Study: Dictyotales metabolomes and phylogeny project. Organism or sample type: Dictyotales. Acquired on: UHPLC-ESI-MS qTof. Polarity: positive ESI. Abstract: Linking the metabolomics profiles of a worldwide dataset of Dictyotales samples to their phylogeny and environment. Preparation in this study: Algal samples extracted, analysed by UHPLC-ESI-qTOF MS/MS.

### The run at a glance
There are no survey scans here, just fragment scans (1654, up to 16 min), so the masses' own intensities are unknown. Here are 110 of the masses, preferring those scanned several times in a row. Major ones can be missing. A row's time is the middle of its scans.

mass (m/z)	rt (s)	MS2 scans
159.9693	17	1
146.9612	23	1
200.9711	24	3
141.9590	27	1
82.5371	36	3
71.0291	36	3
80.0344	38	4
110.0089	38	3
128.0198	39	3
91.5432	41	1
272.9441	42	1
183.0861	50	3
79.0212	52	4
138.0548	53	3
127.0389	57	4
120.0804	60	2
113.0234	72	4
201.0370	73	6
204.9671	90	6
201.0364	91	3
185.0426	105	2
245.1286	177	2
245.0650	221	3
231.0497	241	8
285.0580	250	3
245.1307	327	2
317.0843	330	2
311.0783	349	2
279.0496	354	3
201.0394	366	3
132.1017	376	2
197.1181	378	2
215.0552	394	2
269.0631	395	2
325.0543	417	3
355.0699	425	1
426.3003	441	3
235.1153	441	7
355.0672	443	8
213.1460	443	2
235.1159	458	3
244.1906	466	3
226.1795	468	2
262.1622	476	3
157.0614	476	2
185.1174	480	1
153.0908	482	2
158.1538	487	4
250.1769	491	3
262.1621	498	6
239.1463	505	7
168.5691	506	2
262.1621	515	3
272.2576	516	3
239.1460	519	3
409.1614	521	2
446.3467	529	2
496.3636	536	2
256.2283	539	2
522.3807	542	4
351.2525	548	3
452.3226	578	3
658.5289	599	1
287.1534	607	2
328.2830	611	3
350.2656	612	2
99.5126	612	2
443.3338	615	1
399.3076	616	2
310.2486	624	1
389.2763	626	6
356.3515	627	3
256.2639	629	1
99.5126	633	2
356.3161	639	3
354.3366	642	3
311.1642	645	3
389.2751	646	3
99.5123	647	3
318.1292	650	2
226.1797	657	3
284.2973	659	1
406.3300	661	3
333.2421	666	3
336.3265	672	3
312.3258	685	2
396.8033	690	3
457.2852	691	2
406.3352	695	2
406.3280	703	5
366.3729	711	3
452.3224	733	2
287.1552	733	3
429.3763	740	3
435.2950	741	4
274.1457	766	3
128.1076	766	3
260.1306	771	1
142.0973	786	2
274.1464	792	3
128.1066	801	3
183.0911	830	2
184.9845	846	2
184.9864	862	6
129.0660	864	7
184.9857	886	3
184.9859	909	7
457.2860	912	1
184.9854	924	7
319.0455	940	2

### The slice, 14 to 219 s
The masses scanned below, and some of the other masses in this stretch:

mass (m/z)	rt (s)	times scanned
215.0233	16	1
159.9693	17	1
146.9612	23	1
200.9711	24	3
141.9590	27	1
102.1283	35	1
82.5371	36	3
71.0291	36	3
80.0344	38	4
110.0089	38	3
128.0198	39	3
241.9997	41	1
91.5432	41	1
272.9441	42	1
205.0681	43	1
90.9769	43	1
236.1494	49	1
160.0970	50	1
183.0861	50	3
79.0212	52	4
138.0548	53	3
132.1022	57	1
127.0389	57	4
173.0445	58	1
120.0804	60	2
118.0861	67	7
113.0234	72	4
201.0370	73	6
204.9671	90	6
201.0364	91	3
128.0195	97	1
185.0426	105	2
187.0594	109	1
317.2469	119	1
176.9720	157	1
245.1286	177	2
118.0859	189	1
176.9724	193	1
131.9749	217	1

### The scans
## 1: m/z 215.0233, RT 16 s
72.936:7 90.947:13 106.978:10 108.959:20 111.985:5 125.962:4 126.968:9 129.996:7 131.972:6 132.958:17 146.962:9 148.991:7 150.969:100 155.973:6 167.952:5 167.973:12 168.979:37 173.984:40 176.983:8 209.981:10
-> Likely inorganic or metal-containing ion. Estimated probability 0.80.

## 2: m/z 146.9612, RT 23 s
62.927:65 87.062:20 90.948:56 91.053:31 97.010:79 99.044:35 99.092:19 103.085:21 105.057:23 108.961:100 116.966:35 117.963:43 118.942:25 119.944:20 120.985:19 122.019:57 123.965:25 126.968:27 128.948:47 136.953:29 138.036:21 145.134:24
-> Tentative composition C2H5Cl2O3+. This ion alone may not settle the call. Much of the strong signal is not assigned to this ion.

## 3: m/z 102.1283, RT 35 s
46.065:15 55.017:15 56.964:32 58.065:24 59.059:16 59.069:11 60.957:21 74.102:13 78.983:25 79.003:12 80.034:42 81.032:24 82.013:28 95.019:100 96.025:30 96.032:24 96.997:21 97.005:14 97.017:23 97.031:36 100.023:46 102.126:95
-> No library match. No formula scored well. Precursor loses C4H8 to 46.065. By mass alone: 58.065 C3H8N+, 46.065 C2H8N+.

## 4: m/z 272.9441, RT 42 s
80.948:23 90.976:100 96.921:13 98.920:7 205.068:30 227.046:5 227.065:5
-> Likely inorganic or metal-containing ion. Estimated probability 0.80.

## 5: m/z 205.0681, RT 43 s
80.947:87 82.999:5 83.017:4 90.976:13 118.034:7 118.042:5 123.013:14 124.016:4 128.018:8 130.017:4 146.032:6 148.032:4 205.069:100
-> Tentative composition C6H14NaO6+. This scan alone may not settle the call. Much of the strong signal is not assigned to this ion.

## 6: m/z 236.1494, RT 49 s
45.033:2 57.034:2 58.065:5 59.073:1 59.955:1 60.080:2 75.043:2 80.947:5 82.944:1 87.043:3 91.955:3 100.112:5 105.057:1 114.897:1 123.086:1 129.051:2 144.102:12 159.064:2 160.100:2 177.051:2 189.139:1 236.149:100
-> Composition C10H22NO5+; not identified further. This scan alone may not settle the call. Estimated probability 0.96.
Assigned peaks: 45.033: C2H5O+; 57.034: C3H5O+; 58.065: C3H8N+; 60.080: C3H10N+; 75.043: C3H7O2+; 87.043: C4H7O2+; 100.112: C6H14N+; 105.057: C7H7N+•; 144.102: C7H14NO2+ (loss of C3H8O3); 159.064: C7H11O4+; 236.149: C10H22NO5+ precursor
Ranked candidates for C10H22NO5 [M]+: COC1OC(C[N+](C)(C)C)C(O)C(O)C1O 14%; COC1OC(CO)C(O)C(O)C1[N+](C)(C)C 11%; C[N+](C)(C)CC(O)CC(=O)OCC(O)CO (in silico) 4%; not listed 71%

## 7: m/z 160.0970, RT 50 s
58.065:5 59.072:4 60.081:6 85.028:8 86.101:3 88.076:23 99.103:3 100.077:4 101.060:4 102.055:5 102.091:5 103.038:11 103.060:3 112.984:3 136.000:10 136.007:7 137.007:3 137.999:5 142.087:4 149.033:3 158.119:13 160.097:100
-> Ion C7H14NO3+, likely [M+H]+ of C7H13NO3; structure open. Estimated probability 0.71.
Assigned peaks: 58.065: C3H8N+; 60.081: C3H10N+; 85.028: C4H5O2+ (loss of C3H9NO); 88.076: C4H10NO+ (loss of C3H4O2); 101.060: C5H9O2+ (loss of C2H5NO); 102.055: C4H8NO2+ (loss of C3H6O); 102.091: C5H12NO+ (loss of C2H2O2); 142.087: C7H12NO2+ (loss of H2O); 160.097: C7H14NO3+ precursor
Ranked candidates: 3-Dehydrocarnitine, C[N+](C)(C)CC(=O)CC(=O)[O-] as [M+H]+ 7%; 4-methyl-1,4-oxazepane-6-carboxylic acid, CN1CCOCC(C(=O)O)C1 as [M+H]+ 4%; 4-hydroxy-1,1-dimethyl-3-pyrrolidin-1-iumcarboxylic acid, C[N+]1(C)CC(O)C(C(=O)O)C1 as [M]+ 4%; Betonicine, C[N+]1(C)CC(O)CC1C(=O)O as [M]+ 4%; not listed 81%

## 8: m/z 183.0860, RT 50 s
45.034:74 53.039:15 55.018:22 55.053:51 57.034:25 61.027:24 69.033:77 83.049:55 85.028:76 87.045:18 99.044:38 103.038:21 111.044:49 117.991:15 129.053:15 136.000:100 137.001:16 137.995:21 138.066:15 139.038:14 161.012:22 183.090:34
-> Ion C6H15O6+, likely [M+H]+ of C6H14O6; structure open. Estimated probability 0.96.
Assigned peaks: 45.034: C2H5O+; 53.039: C4H5+; 55.018: C3H3O+; 55.053: C4H7+; 57.034: C3H5O+; 69.033: C4H5O+; 83.049: C5H7O+; 85.028: C4H5O2+; 87.045: C4H7O2+; 99.044: C5H7O2+; 111.044: C6H7O2+
Ranked candidates for C6H14O6 [M+H]+: Mannitol, OCC(O)C(O)C(O)C(O)CO 22%; 3-[(1S)-1,2-dihydroxyethoxy]butane-1,2,4-triol, OCC(O)OC(CO)C(O)CO 4%; not listed 74%

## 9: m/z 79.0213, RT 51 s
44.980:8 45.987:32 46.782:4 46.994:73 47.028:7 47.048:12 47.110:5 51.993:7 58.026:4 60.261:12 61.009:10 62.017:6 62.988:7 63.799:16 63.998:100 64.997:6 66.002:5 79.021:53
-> Composition C2H7OS+; not identified further. Estimated probability 0.93. Likely class: Sulfoxides.
Assigned peaks: 44.980: CHS+; 46.994: CH3S+ (loss of CH4O); 47.048: C2H7O+ (loss of S); 79.021: C2H7OS+ precursor

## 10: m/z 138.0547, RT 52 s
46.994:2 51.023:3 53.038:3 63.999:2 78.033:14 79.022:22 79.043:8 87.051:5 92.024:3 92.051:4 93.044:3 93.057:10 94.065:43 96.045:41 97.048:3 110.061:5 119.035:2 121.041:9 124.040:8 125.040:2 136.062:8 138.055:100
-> Composition C7H8NO2+; not identified further. This scan alone may not settle the call. Estimated probability 0.97.
Assigned peaks: 51.023: C4H3+ (loss of C3H5NO2); 53.038: C4H5+ (loss of C3H3NO2); 78.033: C5H4N+ (loss of C2H4O2); 93.057: C6H7N+•; 94.065: C6H8N+ (loss of CO2); 96.045: C5H6NO+ (loss of C2H2O); 138.055: C7H8NO2+ precursor

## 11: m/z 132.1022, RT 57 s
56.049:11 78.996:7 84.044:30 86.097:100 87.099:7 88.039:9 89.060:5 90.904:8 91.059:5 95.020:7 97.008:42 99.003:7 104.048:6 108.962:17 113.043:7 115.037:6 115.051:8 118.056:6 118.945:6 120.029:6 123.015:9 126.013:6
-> Ion C6H14NO2+, likely [M+H]+ of C6H13NO2; structure open. Estimated probability 0.84.
Assigned peaks: 56.049: C3H6N+ (loss of C3H8O2); 84.044: C4H6NO+; 86.097: C5H12N+ (loss of CH2O2); 88.039: C3H6NO2+ (loss of C3H8); 89.060: C4H9O2+ (loss of C2H5N)
Ranked candidates for C6H13NO2 [M+H]+: Isoleucine, CCC(C)C(N)C(=O)O 7%; Leucine, CC(C)CC(N)C(=O)O 5%; not listed 88%

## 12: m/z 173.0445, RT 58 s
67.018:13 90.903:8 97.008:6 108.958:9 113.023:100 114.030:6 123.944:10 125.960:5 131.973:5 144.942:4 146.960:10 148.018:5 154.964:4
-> Ion C7H9O5+, likely [M+H]+ of C7H8O5; structure open. This scan alone may not settle the call. Estimated probability 0.90.
Assigned peaks: 67.018: C4H3O+; 113.023: C5H5O3+ (loss of C2H4O2)
Ranked candidates for C7H8O5 [M+H]+: 2-[(2S)-3-methoxy-5-oxo-2H-furan-2-yl]acetic acid, COC1=CC(=O)OC1CC(=O)O 19%; COC(=O)C1(O)OC(=O)C=C1C (in silico) 3%; not listed 78%

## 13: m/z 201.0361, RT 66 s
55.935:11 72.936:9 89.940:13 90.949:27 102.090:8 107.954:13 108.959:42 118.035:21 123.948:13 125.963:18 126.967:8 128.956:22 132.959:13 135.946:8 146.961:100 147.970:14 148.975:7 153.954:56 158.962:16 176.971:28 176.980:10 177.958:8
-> Likely inorganic or metal-containing ion. Estimated probability 0.80.

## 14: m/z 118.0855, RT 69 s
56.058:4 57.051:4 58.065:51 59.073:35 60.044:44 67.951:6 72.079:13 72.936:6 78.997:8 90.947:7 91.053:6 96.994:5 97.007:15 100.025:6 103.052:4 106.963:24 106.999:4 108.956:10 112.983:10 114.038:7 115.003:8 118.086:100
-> Tentative composition C5H12NO2+. Estimated probability 0.79.
Assigned peaks: 58.065: C3H8N+ (loss of C2H4O2); 60.044: C2H6NO+ (loss of C3H6O); 118.086: C5H12NO2+ precursor

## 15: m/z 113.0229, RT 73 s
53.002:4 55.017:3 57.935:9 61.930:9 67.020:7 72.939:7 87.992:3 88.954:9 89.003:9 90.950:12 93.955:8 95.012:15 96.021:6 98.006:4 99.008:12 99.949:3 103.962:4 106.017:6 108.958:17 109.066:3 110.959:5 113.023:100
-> Ion C5H5O3+, likely [M+H]+ of C5H4O3; structure open.

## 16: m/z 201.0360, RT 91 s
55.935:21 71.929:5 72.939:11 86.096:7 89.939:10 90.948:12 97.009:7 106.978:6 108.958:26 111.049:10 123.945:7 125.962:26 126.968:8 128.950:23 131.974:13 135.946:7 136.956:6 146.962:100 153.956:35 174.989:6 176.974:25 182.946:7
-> Likely inorganic or metal-containing ion. Estimated probability 0.80.

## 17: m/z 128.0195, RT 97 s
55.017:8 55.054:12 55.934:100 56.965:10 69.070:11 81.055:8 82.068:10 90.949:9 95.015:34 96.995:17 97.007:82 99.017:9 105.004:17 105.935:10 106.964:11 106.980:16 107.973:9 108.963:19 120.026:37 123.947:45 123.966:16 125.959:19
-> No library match. No formula scored well.

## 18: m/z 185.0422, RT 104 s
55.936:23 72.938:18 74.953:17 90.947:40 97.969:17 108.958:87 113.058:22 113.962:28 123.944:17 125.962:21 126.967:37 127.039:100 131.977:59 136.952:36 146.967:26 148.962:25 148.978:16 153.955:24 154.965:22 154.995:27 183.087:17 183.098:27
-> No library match. No formula scored well.

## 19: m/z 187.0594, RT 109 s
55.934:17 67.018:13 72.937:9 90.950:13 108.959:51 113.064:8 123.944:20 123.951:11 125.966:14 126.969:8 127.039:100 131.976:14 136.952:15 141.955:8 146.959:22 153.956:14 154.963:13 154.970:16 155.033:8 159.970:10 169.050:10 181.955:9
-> Tentative composition C8H11O5+. Much of the strong signal is not assigned to this ion.

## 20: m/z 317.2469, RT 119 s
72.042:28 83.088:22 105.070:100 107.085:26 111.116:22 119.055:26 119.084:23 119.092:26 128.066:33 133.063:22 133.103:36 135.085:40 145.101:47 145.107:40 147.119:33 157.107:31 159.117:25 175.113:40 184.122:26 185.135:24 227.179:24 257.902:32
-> Composition C21H33O2+; not identified further. Much of the strong signal is not assigned to this ion.

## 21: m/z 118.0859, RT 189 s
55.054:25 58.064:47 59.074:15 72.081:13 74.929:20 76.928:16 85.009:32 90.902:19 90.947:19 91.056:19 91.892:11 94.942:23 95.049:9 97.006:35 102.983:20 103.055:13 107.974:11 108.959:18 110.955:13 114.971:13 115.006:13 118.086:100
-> Composition C5H12NO2+; not identified further. Much of the strong signal is not assigned to this ion.

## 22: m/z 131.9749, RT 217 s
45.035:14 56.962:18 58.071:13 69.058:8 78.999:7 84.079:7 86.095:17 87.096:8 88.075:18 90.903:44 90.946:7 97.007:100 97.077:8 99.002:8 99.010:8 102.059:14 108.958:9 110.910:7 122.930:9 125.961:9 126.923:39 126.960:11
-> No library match. No formula scored well.

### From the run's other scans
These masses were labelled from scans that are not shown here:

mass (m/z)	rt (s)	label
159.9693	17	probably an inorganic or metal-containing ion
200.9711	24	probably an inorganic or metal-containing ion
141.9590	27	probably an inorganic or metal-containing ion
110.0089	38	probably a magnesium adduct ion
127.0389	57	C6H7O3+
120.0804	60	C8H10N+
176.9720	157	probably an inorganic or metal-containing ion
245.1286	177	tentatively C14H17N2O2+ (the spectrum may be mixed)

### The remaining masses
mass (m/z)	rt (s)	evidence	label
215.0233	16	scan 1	probably an inorganic or metal-containing ion
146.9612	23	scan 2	tentatively C2H5Cl2O3+ (the spectrum may be mixed)
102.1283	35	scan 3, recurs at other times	unknown (perhaps background, or a peak's tail)
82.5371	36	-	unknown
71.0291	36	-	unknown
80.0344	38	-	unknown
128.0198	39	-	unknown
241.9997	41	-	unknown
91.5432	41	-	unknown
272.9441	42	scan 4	probably an inorganic or metal-containing ion
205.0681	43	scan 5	tentatively C6H14NaO6+ (the spectrum may be mixed)
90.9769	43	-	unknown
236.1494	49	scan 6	probably C10H22NO5+
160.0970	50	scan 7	probably C7H13NO3 [M+H]+
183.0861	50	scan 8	probably C6H14O6 [M+H]+
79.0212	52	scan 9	C2H7OS+
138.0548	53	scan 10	probably C7H8NO2+
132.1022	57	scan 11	probably C6H13NO2 [M+H]+
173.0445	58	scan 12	probably C7H8O5 [M+H]+
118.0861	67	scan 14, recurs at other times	tentatively C5H12NO2+ (perhaps background, or a peak's tail)
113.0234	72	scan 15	probably C5H4O3 [M+H]+
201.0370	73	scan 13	probably an inorganic or metal-containing ion
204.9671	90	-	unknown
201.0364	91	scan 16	probably an inorganic or metal-containing ion
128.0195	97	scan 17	unknown
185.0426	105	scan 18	unknown
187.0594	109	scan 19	tentatively C8H11O5+ (the spectrum may be mixed)
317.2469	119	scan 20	probably C21H33O2+ (the spectrum may be mixed)
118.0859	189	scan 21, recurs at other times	probably C5H12NO2+ (the spectrum may be mixed) (perhaps background, or a peak's tail)
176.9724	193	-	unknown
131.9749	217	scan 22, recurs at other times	unknown (perhaps background, or a peak's tail)